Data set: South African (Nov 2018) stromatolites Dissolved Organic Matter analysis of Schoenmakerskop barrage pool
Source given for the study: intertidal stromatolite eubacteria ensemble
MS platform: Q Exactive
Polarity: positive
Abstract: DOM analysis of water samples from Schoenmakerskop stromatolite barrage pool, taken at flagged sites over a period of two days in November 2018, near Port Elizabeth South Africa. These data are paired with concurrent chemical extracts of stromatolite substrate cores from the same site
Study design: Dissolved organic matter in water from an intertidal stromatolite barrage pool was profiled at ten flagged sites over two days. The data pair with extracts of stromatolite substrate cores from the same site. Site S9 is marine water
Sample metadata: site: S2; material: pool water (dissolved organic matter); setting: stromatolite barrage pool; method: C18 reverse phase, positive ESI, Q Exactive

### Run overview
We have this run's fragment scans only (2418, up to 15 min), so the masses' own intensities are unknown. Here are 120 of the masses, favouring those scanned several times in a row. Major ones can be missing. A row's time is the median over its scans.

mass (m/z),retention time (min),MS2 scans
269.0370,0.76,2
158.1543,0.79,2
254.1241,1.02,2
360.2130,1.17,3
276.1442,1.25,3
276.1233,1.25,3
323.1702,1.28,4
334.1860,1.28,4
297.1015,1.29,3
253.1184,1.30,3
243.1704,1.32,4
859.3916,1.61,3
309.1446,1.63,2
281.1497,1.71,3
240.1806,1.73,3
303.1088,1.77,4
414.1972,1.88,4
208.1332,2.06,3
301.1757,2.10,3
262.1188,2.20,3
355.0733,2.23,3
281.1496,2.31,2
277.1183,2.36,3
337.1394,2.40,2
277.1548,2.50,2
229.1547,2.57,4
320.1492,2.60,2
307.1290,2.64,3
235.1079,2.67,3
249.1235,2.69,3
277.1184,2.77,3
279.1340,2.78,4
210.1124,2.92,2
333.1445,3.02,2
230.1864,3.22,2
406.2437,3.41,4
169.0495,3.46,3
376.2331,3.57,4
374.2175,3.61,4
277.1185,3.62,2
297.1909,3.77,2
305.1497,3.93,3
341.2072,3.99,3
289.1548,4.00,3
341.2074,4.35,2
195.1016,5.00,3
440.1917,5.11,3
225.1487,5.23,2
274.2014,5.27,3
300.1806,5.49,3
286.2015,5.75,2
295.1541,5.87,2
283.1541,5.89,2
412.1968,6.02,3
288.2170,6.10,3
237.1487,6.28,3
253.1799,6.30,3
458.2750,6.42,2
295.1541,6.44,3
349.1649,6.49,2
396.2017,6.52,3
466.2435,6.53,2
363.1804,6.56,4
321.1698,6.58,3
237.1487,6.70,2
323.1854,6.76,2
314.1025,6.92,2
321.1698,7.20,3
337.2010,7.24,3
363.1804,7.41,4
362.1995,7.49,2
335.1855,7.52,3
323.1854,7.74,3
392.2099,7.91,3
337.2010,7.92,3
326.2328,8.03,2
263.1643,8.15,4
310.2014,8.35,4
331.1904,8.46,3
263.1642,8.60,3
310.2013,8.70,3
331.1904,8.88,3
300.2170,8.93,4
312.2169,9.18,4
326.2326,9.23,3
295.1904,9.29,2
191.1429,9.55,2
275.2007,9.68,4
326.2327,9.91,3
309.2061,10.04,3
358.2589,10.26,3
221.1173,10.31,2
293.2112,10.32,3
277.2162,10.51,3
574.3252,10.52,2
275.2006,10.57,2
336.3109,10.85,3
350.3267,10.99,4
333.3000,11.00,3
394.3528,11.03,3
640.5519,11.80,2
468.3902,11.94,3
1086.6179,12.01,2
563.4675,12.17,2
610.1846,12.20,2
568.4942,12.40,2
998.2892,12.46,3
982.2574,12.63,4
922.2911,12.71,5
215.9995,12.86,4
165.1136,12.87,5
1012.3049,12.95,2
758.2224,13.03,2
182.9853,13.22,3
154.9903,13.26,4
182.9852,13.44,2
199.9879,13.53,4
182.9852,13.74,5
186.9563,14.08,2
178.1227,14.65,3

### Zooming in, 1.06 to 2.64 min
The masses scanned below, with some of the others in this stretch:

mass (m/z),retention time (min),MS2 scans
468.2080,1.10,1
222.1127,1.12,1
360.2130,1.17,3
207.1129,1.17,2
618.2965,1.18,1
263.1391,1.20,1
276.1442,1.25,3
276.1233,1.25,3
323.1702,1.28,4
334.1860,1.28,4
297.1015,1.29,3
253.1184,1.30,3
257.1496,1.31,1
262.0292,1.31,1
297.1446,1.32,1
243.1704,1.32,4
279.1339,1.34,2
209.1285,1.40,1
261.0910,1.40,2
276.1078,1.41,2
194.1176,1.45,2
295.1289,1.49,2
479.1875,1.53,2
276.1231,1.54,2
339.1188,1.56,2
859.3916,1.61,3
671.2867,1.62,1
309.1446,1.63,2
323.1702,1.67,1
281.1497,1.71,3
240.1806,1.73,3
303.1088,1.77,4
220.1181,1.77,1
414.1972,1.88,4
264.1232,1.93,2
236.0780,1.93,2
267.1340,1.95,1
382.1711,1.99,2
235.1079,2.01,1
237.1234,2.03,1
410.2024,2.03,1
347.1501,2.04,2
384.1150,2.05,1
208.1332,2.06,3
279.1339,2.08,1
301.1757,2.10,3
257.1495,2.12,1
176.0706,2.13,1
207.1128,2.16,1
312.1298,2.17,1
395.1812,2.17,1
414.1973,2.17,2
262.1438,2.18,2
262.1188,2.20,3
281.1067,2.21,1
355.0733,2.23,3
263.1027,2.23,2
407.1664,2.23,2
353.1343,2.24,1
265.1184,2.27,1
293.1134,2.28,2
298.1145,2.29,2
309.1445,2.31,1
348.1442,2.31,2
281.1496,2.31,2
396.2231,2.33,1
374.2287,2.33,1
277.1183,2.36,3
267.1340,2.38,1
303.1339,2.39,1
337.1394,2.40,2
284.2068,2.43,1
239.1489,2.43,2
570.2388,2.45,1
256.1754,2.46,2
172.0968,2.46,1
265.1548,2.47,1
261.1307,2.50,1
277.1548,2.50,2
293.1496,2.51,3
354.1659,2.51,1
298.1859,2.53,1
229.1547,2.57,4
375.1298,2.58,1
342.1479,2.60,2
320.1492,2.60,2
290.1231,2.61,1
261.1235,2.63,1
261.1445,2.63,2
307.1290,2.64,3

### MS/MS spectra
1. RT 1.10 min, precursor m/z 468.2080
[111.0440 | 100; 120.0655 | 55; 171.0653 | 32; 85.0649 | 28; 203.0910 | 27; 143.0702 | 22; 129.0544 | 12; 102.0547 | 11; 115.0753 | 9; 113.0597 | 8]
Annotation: Likely formula C19H33NO12 ([M+H]+, ion C19H34NO12+). (p = 0.78).
Assigned peaks:
85.0649 C5H9O+
102.0547 C4H8NO2+
111.0440 C6H7O2+
113.0597 C6H9O2+
115.0753 C6H11O2+
120.0655 C4H10NO3+
129.0544 C6H9O3+
143.0702 C7H11O3+
171.0653 C8H11O4+
203.0910 C9H15O5+

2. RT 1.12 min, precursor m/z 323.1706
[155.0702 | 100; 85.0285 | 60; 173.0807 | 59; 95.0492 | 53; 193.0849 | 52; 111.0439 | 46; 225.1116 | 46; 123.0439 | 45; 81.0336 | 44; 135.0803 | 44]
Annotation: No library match. Tentative formulas, best first: C14H27O8+, score 0.58. Top candidate: [M+H]+ of C14H26O8. Under C14H27O8+: fragments: 225.1116 C12H17O4+, 193.0849 C11H13O3+, 173.0807 C8H13O4+, 155.0702 C8H11O3+, 135.0803 C9H11O+, 123.0439 C7H7O2+, 111.0439 C6H7O2+, 95.0492 C6H7O+, 85.0285 C4H5O2+, 81.0336 C5H5O+.

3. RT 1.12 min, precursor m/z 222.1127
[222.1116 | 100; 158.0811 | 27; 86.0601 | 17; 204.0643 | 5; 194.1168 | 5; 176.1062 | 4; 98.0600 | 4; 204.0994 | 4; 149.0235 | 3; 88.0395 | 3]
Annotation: Ion formula C12H16NO3+; adduct and structure open. (p = 0.99).
Assigned peaks:
86.0601 C4H8NO+
88.0395 C3H6NO2+
98.0600 C5H8NO+
149.0235 C8H5O3+ (loss of C4H11N)
158.0811 C7H12NO3+ (loss of C5H4)
176.1062 C11H14NO+ (loss of CH2O2)
194.1168 C11H16NO2+ (loss of CO)
222.1116 C12H16NO3+ precursor

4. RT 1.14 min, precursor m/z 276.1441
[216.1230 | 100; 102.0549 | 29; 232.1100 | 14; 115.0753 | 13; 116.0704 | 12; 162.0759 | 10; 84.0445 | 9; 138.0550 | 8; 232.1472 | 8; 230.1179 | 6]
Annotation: Likely formula C12H21NO6 ([M+H]+, ion C12H22NO6+). (p = 0.95).
Assigned peaks:
84.0445 C4H6NO+
102.0549 C4H8NO2+
115.0753 C6H11O2+
116.0704 C5H10NO2+
138.0550 C7H8NO2+
162.0759 C6H12NO4+
216.1230 C10H18NO4+ (loss of C2H4O2)

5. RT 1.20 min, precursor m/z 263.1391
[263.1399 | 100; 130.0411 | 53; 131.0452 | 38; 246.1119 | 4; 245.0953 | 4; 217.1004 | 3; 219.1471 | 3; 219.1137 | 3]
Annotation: Ion formula C14H19N2O3+; adduct and structure open. (p = 0.98).
Assigned peaks:
130.0411 C9H6O+•
131.0452 C4H7N2O3+
246.1119 C14H16NO3+ (loss of NH3)
263.1399 C14H19N2O3+ precursor

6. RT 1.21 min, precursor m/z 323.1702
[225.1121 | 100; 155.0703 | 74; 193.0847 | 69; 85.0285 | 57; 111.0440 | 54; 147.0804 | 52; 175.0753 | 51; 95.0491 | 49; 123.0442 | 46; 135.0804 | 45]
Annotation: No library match. No formula scored well. Fragments with one fitting formula: 123.0442 C7H7O2+, 111.0440 C6H7O2+, 95.0491 C6H7O+, 85.0285 C4H5O2+.

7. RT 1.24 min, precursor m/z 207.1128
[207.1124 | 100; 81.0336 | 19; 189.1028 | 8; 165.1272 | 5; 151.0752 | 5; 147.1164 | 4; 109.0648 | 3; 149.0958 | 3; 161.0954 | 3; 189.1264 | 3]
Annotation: Ion formula C11H15N2O2+; adduct and structure open. (p = 0.98).
Assigned peaks:
81.0336 C5H5O+
109.0648 C7H9O+ (loss of C4H6N2O)
149.0958 C10H13O+ (loss of CH2N2O)
151.0752 C9H11O2+ (loss of C2H4N2)
189.1028 C11H13N2O+ (loss of H2O)
207.1124 C11H15N2O2+ precursor

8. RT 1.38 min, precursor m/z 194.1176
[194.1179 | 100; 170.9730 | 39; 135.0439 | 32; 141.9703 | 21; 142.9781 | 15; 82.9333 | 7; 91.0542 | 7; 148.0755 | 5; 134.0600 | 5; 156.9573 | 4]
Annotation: Ion formula C11H16NO2+; adduct and structure open. This scan alone may not settle the call.

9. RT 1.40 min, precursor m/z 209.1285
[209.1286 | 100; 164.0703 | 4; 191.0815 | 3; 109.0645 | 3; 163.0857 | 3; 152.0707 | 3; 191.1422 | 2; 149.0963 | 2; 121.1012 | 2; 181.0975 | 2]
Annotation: Ion formula probably C11H17N2O2+. (p = 0.84).
Assigned peaks:
109.0645 C7H9O+
149.0963 C10H13O+ (loss of CH4N2O)
152.0707 C8H10NO2+ (loss of C3H7N)
163.0857 C9H11N2O+ (loss of C2H6O)
164.0703 C9H10NO2+ (loss of C2H7N)
181.0975 C9H13N2O2+ (loss of C2H4)
209.1286 C11H17N2O2+ precursor

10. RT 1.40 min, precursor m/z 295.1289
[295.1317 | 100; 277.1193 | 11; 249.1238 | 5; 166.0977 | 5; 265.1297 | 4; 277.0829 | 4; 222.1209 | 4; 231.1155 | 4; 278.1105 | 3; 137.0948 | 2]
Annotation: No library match. No formula scored well. Neutral losses: H2O to 277.1193, CH2O2 to 249.1238. Fragments with one fitting formula: 166.0977 C8H12N3O+.

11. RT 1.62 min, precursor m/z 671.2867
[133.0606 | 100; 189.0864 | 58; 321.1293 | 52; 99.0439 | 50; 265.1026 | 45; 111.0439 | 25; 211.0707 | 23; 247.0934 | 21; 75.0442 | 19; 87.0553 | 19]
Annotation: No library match. No formula scored well. Fragments with one fitting formula: 111.0439 C6H7O2+, 99.0439 C5H7O2+, 87.0553 C3H7N2O+, 75.0442 C3H7O2+.

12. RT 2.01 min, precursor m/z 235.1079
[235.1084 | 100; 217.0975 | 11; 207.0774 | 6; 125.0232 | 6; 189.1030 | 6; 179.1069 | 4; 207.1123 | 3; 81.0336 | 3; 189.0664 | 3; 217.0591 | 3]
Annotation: Ion formula C12H15N2O3+; adduct and structure open. (p = 0.98).
Candidates for C12H14N2O3 [M+H]+, with the chance of each:
RH-1, CC1=C(N2CC2)C(=O)C(CO)=C(N2CC2)C1=O (0.14)
other (0.86)
Assigned peaks:
81.0336 C5H5O+
125.0232 C6H5O3+
179.1069 C11H15O2+ (loss of CN2O)
189.0664 C10H9N2O2+ (loss of C2H6O)
189.1030 C11H13N2O+ (loss of CH2O2)
207.1123 C11H15N2O2+ (loss of CO)
217.0975 C12H13N2O2+ (loss of H2O)
235.1084 C12H15N2O3+ precursor

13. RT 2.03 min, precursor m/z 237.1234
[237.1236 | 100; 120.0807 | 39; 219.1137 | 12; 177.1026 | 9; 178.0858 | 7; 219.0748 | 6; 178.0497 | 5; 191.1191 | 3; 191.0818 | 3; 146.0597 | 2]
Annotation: Likely formula C12H16N2O3 ([M+H]+, ion C12H17N2O3+). (p = 0.89).
Assigned peaks:
120.0807 C8H10N+
146.0597 C9H8NO+ (loss of C3H9NO2)
177.1026 C10H13N2O+ (loss of C2H4O2)
178.0497 C9H8NO3+ (loss of C3H9N)
178.0858 C10H12NO2+ (loss of C2H5NO)
191.0818 C10H11N2O2+ (loss of C2H6O)
219.1137 C12H15N2O2+ (loss of H2O)
237.1236 C12H17N2O3+ precursor

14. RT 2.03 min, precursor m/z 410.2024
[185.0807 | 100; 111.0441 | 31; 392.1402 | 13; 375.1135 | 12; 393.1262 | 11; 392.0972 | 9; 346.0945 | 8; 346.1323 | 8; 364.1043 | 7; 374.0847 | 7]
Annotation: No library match. Tentative formulas, best first: C17H32NO10+, score 0.26. Fragments with one fitting formula: 111.0441 C6H7O2+.

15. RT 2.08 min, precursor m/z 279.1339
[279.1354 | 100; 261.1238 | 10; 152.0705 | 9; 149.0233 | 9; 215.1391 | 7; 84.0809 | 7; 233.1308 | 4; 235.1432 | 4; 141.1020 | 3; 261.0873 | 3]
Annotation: Likely formula C14H18N2O4 ([M+H]+, ion C14H19N2O4+). (p = 0.84).
Assigned peaks:
84.0809 C5H10N+
141.1020 C7H13N2O+
149.0233 C8H5O3+
152.0705 C8H10NO2+
235.1432 C13H19N2O2+ (loss of CO2)
261.1238 C14H17N2O3+ (loss of H2O)
279.1354 C14H19N2O4+ precursor

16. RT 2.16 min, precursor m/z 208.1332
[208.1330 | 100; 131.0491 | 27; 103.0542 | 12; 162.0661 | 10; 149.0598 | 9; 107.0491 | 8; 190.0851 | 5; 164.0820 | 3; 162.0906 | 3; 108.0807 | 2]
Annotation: Ion formula C12H18NO2+; adduct and structure open. (p = 1.00).
Assigned peaks:
103.0542 C8H7+
107.0491 C7H7O+
108.0807 C7H10N+
131.0491 C9H7O+
149.0598 C9H9O2+ (loss of C3H9N)
162.0906 C10H12NO+ (loss of C2H6O)
208.1330 C12H18NO2+ precursor

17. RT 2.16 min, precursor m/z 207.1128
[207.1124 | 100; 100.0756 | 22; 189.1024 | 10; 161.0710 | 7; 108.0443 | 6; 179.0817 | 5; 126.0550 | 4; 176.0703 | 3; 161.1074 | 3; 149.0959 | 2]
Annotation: Ion formula C11H15N2O2+; adduct and structure open. (p = 0.98).
Assigned peaks:
100.0756 C5H10NO+
108.0443 C6H6NO+ (loss of C5H9NO)
126.0550 C6H8NO2+ (loss of C5H7N)
149.0959 C10H13O+ (loss of CH2N2O)
161.0710 C9H9N2O+ (loss of C2H6O)
161.1074 C10H13N2+ (loss of CH2O2)
176.0703 C10H10NO2+ (loss of CH5N)
179.0817 C9H11N2O2+ (loss of C2H4)
189.1024 C11H13N2O+ (loss of H2O)
207.1124 C11H15N2O2+ precursor

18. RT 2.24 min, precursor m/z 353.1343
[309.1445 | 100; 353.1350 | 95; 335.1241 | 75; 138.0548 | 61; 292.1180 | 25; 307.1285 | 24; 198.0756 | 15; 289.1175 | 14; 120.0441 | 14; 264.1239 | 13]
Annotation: Ion formula C16H21N2O7+; adduct and structure open. (p = 0.99).
Assigned peaks:
120.0441 C7H6NO+
138.0548 C7H8NO2+
198.0756 C9H12NO4+
264.1239 C14H18NO4+ (loss of C2H3NO3)
289.1175 C15H17N2O4+ (loss of CH2O2 + H2O)
292.1180 C15H18NO5+ (loss of CH3NO2)
307.1285 C15H19N2O5+ (loss of CH2O2)
309.1445 C15H21N2O5+ (loss of CO2)
335.1241 C16H19N2O6+ (loss of H2O)
353.1350 C16H21N2O7+ precursor

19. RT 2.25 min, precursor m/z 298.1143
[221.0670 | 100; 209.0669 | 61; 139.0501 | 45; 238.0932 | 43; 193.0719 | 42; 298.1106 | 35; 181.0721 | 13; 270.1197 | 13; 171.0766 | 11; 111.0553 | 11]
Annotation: Ion formula C11H16N5O5+; adduct and structure open. (p = 1.00).
Assigned peaks:
111.0553 C5H7N2O+
139.0501 C6H7N2O2+
171.0766 C7H11N2O3+
181.0721 C7H9N4O2+
193.0719 C8H9N4O2+
209.0669 C8H9N4O3+ (loss of C3H7NO2)
221.0670 C9H9N4O3+ (loss of C2H7NO2)
238.0932 C9H12N5O3+ (loss of C2H4O2)
270.1197 C10H16N5O4+ (loss of CO)

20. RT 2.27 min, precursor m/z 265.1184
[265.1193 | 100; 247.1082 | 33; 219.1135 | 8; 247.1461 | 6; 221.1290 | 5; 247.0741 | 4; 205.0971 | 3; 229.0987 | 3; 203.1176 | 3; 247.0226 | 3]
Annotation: Ion formula C13H17N2O4+; adduct and structure open. (p = 0.99).
Assigned peaks:
203.1176 C12H15N2O+ (loss of CH2O3)
205.0971 C11H13N2O2+ (loss of C2H4O2)
219.1135 C12H15N2O2+ (loss of CH2O2)
221.1290 C12H17N2O2+ (loss of CO2)
247.1082 C13H15N2O3+ (loss of H2O)
265.1193 C13H17N2O4+ precursor

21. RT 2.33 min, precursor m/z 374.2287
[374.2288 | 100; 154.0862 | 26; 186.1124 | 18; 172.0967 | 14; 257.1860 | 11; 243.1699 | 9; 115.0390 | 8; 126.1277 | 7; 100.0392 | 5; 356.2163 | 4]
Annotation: Likely formula C17H31N3O6 ([M+H]+, ion C17H32N3O6+). (p = 0.98). Class: Carboxylic acids and derivatives.
Assigned peaks:
100.0392 C4H6NO2+
115.0390 C5H7O3+
126.1277 C8H16N+
154.0862 C8H12NO2+
172.0967 C8H14NO3+
186.1124 C9H16NO3+
243.1699 C12H23N2O3+
257.1860 C13H25N2O3+
374.2288 C17H32N3O6+ precursor

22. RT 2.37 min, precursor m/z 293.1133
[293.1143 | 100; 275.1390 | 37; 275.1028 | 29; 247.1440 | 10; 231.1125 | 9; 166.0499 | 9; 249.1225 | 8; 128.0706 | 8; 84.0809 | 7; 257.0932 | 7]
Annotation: Ion formula C14H17N2O5+; adduct and structure open. This scan alone may not settle the call. (p = 0.94).
Assigned peaks:
84.0809 C5H10N+
128.0706 C6H10NO2+
166.0499 C8H8NO3+
231.1125 C13H15N2O2+ (loss of CH2O3)
249.1225 C13H17N2O3+ (loss of CO2)
275.1028 C14H15N2O4+ (loss of H2O)
293.1143 C14H17N2O5+ precursor

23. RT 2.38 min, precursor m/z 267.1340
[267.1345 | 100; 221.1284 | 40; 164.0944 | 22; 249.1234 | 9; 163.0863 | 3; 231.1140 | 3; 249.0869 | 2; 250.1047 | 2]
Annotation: Likely formula C13H18N2O4 ([M+H]+, ion C13H19N2O4+). (p = 0.74).
Assigned peaks:
163.0863 C9H11N2O+
164.0944 C9H12N2O+•
221.1284 C12H17N2O2+ (loss of CH2O2)
249.1234 C13H17N2O3+ (loss of H2O)
267.1345 C13H19N2O4+ precursor

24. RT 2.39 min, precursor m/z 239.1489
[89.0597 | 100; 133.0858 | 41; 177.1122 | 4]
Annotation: Ion formula C10H23O6+; adduct and structure open. (p = 1.00). Class: Organooxygen compounds. Possibly formed in the source.
Assigned peaks:
89.0597 C4H9O2+
133.0858 C6H13O3+
177.1122 C8H17O4+ (loss of C2H6O2)

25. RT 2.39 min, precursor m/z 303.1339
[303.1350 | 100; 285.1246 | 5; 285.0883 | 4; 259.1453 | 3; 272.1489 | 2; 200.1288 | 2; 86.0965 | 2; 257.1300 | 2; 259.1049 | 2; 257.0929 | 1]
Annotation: Ion formula C16H19N2O4+; adduct and structure open. This scan alone may not settle the call.

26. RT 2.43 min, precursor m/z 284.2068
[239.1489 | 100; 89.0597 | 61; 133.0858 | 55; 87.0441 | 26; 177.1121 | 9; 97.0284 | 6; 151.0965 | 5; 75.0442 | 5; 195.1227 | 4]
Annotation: Tentatively 3,6,9,12,15-Pentaoxaheptadecan-1-ol, CCOCCOCCOCCOCCOCCO (C12H26O6, [M+NH4]+). (p = 0.54). Class: Organooxygen compounds.
Candidates for C12H26O6 [M+NH4]+, with the chance of each:
3,6,9,12,15-Pentaoxaheptadecan-1-ol, CCOCCOCCOCCOCCOCCO (0.54)
other (0.46)
Assigned peaks:
75.0442 C3H7O2+
87.0441 C4H7O2+
89.0597 C4H9O2+
97.0284 C5H5O2+
133.0858 C6H13O3+
151.0965 C6H15O4+
195.1227 C8H19O5+ (loss of C4H11NO)
239.1489 C10H23O6+ (loss of C2H7N)

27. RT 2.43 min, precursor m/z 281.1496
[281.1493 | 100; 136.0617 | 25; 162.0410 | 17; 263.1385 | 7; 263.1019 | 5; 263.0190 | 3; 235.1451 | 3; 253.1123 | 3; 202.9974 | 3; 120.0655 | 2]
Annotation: Ion formula probably C14H21N2O4+. This scan alone may not settle the call.

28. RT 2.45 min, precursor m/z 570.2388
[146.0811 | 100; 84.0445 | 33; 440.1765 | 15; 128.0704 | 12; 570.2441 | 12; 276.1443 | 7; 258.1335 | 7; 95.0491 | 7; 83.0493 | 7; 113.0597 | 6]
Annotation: Ion formula probably C23H40NO15+. (p = 0.82).
Assigned peaks:
83.0493 C5H7O+
84.0445 C4H6NO+
95.0491 C6H7O+
113.0597 C6H9O2+
128.0704 C6H10NO2+
146.0811 C6H12NO3+
258.1335 C12H20NO5+
276.1443 C12H22NO6+
440.1765 C17H30NO12+
570.2441 C23H40NO15+ precursor

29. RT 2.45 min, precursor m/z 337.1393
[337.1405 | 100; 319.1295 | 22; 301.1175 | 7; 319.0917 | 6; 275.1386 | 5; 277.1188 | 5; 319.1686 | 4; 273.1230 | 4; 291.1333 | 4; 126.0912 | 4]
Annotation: Ion formula C16H21N2O6+; adduct and structure open. (p = 1.00).
Assigned peaks:
126.0912 C7H12NO+
273.1230 C15H17N2O3+ (loss of CH2O2 + H2O)
275.1386 C15H19N2O3+ (loss of CH2O3)
277.1188 C14H17N2O4+ (loss of C2H4O2)
291.1333 C15H19N2O4+ (loss of CH2O2)
301.1175 C16H17N2O4+ (loss of 2 H2O)
319.1295 C16H19N2O5+ (loss of H2O)
337.1405 C16H21N2O6+ precursor

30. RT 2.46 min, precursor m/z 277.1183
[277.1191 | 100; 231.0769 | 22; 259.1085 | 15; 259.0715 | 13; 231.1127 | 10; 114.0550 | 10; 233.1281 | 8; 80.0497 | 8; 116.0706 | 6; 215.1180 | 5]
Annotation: Ion formula C14H17N2O4+; adduct and structure open. This scan alone may not settle the call. (p = 0.96).
Assigned peaks:
80.0497 C5H6N+
114.0550 C5H8NO2+
116.0706 C5H10NO2+
215.1180 C13H15N2O+ (loss of CH2O3)
231.0769 C12H11N2O3+ (loss of C2H6O)
231.1127 C13H15N2O2+ (loss of CH2O2)
233.1281 C13H17N2O2+ (loss of CO2)
259.1085 C14H15N2O3+ (loss of H2O)
277.1191 C14H17N2O4+ precursor

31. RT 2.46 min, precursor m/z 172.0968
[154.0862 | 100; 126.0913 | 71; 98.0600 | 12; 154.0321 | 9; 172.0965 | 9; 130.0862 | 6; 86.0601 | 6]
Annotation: Likely formula C8H13NO3 ([M+H]+, ion C8H14NO3+). (p = 0.98).
Candidates for C8H13NO3 [M+H]+, with the chance of each:
4-oxo-4-pyrrolidin-1-ylbutanoic acid, O=C(O)CCC(=O)N1CCCC1 (0.17)
4-(2-oxopyrrolidin-1-yl)butanoic acid, O=C(O)CCCN1CCCC1=O (0.04)
other (0.79)
Assigned peaks:
86.0601 C4H8NO+ (loss of C4H6O2)
98.0600 C5H8NO+ (loss of C3H6O2)
126.0913 C7H12NO+ (loss of CH2O2)
130.0862 C6H12NO2+ (loss of C2H2O)
154.0862 C8H12NO2+ (loss of H2O)
172.0965 C8H14NO3+ precursor

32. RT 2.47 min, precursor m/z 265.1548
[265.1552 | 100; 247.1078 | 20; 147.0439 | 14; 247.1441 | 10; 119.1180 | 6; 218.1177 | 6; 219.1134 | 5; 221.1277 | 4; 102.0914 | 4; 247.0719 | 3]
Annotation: Likely formula C14H20N2O3 ([M+H]+, ion C14H21N2O3+). (p = 0.75).
Assigned peaks:
102.0914 C5H12NO+
119.1180 C5H15N2O+
147.0439 C9H7O2+
218.1177 C13H16NO2+ (loss of CH5NO)
219.1134 C12H15N2O2+ (loss of C2H6O)
221.1277 C12H17N2O2+ (loss of C2H4O)
247.1441 C14H19N2O2+ (loss of H2O)
265.1552 C14H21N2O3+ precursor

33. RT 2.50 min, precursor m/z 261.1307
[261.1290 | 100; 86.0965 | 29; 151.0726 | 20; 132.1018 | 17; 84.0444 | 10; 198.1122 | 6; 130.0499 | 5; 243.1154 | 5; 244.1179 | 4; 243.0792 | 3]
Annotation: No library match. No formula scored well. Fragments with one fitting formula: 132.1018 C6H14NO2+, 86.0965 C5H12N+, 84.0444 C4H6NO+.

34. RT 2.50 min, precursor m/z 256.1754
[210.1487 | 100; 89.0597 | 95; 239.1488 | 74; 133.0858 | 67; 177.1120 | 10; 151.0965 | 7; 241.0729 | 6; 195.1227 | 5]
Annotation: Ion formula C10H26NO6+; adduct and structure open. (p = 1.00). Class: Organooxygen compounds.
Assigned peaks:
89.0597 C4H9O2+
133.0858 C6H13O3+
151.0965 C6H15O4+
177.1120 C8H17O4+
195.1227 C8H19O5+ (loss of C2H7NO)
239.1488 C10H23O6+ (loss of NH3)

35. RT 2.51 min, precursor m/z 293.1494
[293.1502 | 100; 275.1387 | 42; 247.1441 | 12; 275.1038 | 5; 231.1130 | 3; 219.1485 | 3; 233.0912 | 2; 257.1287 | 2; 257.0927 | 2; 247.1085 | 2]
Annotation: Ion formula C15H21N2O4+; adduct and structure open. (p = 0.99).
Assigned peaks:
219.1485 C13H19N2O+ (loss of C2H2O3)
231.1130 C13H15N2O2+ (loss of C2H6O2)
233.0912 C12H13N2O3+ (loss of C3H8O)
247.1085 C13H15N2O3+ (loss of C2H6O)
247.1441 C14H19N2O2+ (loss of CH2O2)
257.1287 C15H17N2O2+ (loss of 2 H2O)
275.1387 C15H19N2O3+ (loss of H2O)
293.1502 C15H21N2O4+ precursor

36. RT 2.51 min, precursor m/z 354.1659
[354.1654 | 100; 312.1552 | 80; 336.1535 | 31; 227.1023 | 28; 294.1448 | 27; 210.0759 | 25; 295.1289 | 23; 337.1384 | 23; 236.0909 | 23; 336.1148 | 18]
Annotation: Ion formula C16H24N3O6+; adduct and structure open. (p = 0.94).
Assigned peaks:
210.0759 C10H12NO4+
227.1023 C10H15N2O4+
236.0909 C12H14NO4+
294.1448 C14H20N3O4+ (loss of C2H4O2)
295.1289 C14H19N2O5+ (loss of C2H5NO)
312.1552 C14H22N3O5+ (loss of C2H2O)
337.1384 C16H21N2O6+ (loss of NH3)
354.1654 C16H24N3O6+ precursor

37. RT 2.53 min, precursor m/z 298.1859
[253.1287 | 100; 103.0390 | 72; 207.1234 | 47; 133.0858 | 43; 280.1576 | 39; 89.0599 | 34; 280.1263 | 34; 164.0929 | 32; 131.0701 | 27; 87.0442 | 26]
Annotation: Ion formula C12H28NO7+; adduct and structure open. This scan alone may not settle the call. (p = 0.93).
Assigned peaks:
87.0442 C4H7O2+
89.0599 C4H9O2+
103.0390 C4H7O3+
131.0701 C6H11O3+
133.0858 C6H13O3+
207.1234 C9H19O5+ (loss of C3H9NO2)
253.1287 C10H21O7+ (loss of C2H7N)

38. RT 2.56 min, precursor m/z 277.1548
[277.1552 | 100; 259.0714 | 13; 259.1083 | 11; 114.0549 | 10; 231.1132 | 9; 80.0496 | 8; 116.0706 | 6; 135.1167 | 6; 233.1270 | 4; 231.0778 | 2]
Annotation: Ion formula probably C15H21N2O3+. This spectrum alone may not be enough to confirm it. (p = 0.70).
Assigned peaks:
80.0496 C5H6N+
114.0549 C5H8NO2+
116.0706 C5H10NO2+
135.1167 C10H15+
231.1132 C13H15N2O2+ (loss of C2H6O)
277.1552 C15H21N2O3+ precursor

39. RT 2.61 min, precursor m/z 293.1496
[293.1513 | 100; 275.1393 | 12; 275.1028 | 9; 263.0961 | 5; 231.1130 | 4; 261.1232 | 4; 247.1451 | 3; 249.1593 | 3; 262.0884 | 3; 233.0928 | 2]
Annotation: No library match. No formula scored well. Neutral losses: H2O to 275.1393, CH4O to 261.1232, CO2 to 249.1593.

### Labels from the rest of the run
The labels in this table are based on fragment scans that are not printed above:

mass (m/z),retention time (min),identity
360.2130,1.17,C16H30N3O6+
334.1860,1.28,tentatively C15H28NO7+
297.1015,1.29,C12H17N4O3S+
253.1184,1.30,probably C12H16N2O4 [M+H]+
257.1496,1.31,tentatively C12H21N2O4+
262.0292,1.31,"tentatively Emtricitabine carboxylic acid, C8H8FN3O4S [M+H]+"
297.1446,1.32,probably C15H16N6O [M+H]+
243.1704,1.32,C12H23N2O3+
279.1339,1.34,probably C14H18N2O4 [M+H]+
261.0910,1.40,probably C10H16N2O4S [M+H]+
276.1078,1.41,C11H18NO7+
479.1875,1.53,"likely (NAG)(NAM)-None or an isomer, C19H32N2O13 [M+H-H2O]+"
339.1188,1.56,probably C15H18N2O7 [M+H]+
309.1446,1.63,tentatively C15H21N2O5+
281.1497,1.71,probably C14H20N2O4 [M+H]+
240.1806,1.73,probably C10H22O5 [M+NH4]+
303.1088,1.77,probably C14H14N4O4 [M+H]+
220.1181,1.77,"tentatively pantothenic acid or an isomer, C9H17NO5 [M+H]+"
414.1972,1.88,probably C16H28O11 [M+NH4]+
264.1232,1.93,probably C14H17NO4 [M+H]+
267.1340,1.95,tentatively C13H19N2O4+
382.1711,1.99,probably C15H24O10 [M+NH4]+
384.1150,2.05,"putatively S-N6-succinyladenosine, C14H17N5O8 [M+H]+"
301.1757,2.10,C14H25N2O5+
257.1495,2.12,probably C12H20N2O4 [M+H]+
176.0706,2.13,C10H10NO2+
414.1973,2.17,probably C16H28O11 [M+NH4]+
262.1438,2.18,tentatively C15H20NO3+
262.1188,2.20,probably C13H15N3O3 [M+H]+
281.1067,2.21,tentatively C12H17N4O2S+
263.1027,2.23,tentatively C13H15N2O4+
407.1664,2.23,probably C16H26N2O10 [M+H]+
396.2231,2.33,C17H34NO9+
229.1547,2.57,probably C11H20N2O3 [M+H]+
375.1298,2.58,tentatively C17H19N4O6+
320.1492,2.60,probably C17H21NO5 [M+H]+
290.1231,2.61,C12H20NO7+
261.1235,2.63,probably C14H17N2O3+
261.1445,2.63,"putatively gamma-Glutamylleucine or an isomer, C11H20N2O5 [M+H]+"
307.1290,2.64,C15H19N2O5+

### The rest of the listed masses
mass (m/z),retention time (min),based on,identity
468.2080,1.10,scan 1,probably C19H33NO12 [M+H]+
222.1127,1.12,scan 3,C12H16NO3+
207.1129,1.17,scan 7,C11H15N2O2+
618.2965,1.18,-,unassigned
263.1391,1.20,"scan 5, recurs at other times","C14H19N2O3+ (perhaps background, or a peak's tail)"
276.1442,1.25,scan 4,probably C12H21NO6 [M+H]+
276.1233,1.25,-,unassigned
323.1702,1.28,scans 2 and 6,unassigned
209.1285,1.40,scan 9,tentatively C11H17N2O2+
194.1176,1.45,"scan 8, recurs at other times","probably C11H16NO2+ (perhaps background, or a peak's tail)"
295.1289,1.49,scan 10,unassigned
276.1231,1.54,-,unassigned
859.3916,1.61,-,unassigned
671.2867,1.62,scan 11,unassigned
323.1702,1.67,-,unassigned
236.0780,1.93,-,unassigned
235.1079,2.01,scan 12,C12H15N2O3+
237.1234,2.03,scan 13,probably C12H16N2O3 [M+H]+
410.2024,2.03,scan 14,unassigned
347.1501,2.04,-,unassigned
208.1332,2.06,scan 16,C12H18NO2+
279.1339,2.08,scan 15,probably C14H18N2O4 [M+H]+
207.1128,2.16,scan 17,C11H15N2O2+
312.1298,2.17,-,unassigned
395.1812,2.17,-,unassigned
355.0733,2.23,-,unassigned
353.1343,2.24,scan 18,C16H21N2O7+
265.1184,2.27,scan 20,C13H17N2O4+
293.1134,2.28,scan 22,probably C14H17N2O5+
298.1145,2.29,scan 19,C11H16N5O5+
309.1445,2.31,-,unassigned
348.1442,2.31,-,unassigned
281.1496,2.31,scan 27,tentatively C14H21N2O4+
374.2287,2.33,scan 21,probably C17H31N3O6 [M+H]+
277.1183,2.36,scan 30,probably C14H17N2O4+
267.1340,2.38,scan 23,probably C13H18N2O4 [M+H]+
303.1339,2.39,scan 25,probably C16H19N2O4+
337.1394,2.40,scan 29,C16H21N2O6+
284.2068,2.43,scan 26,"tentatively 3,6,9,12,15-Pentaoxaheptadecan-1-ol, C12H26O6 [M+NH4]+, usually a lab contaminant"
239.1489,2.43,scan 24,C10H23O6+
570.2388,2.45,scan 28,tentatively C23H40NO15+
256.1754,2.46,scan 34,"C10H26NO6+, in a PEG-type series, so probably a contaminant"
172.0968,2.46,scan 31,probably C8H13NO3 [M+H]+
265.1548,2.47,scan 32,probably C14H20N2O3 [M+H]+
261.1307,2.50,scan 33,unassigned
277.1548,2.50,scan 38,tentatively C15H21N2O3+
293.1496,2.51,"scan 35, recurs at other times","C15H21N2O4+ (perhaps background, or a peak's tail)"
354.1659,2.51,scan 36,C16H24N3O6+
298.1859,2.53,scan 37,probably C12H28NO7+
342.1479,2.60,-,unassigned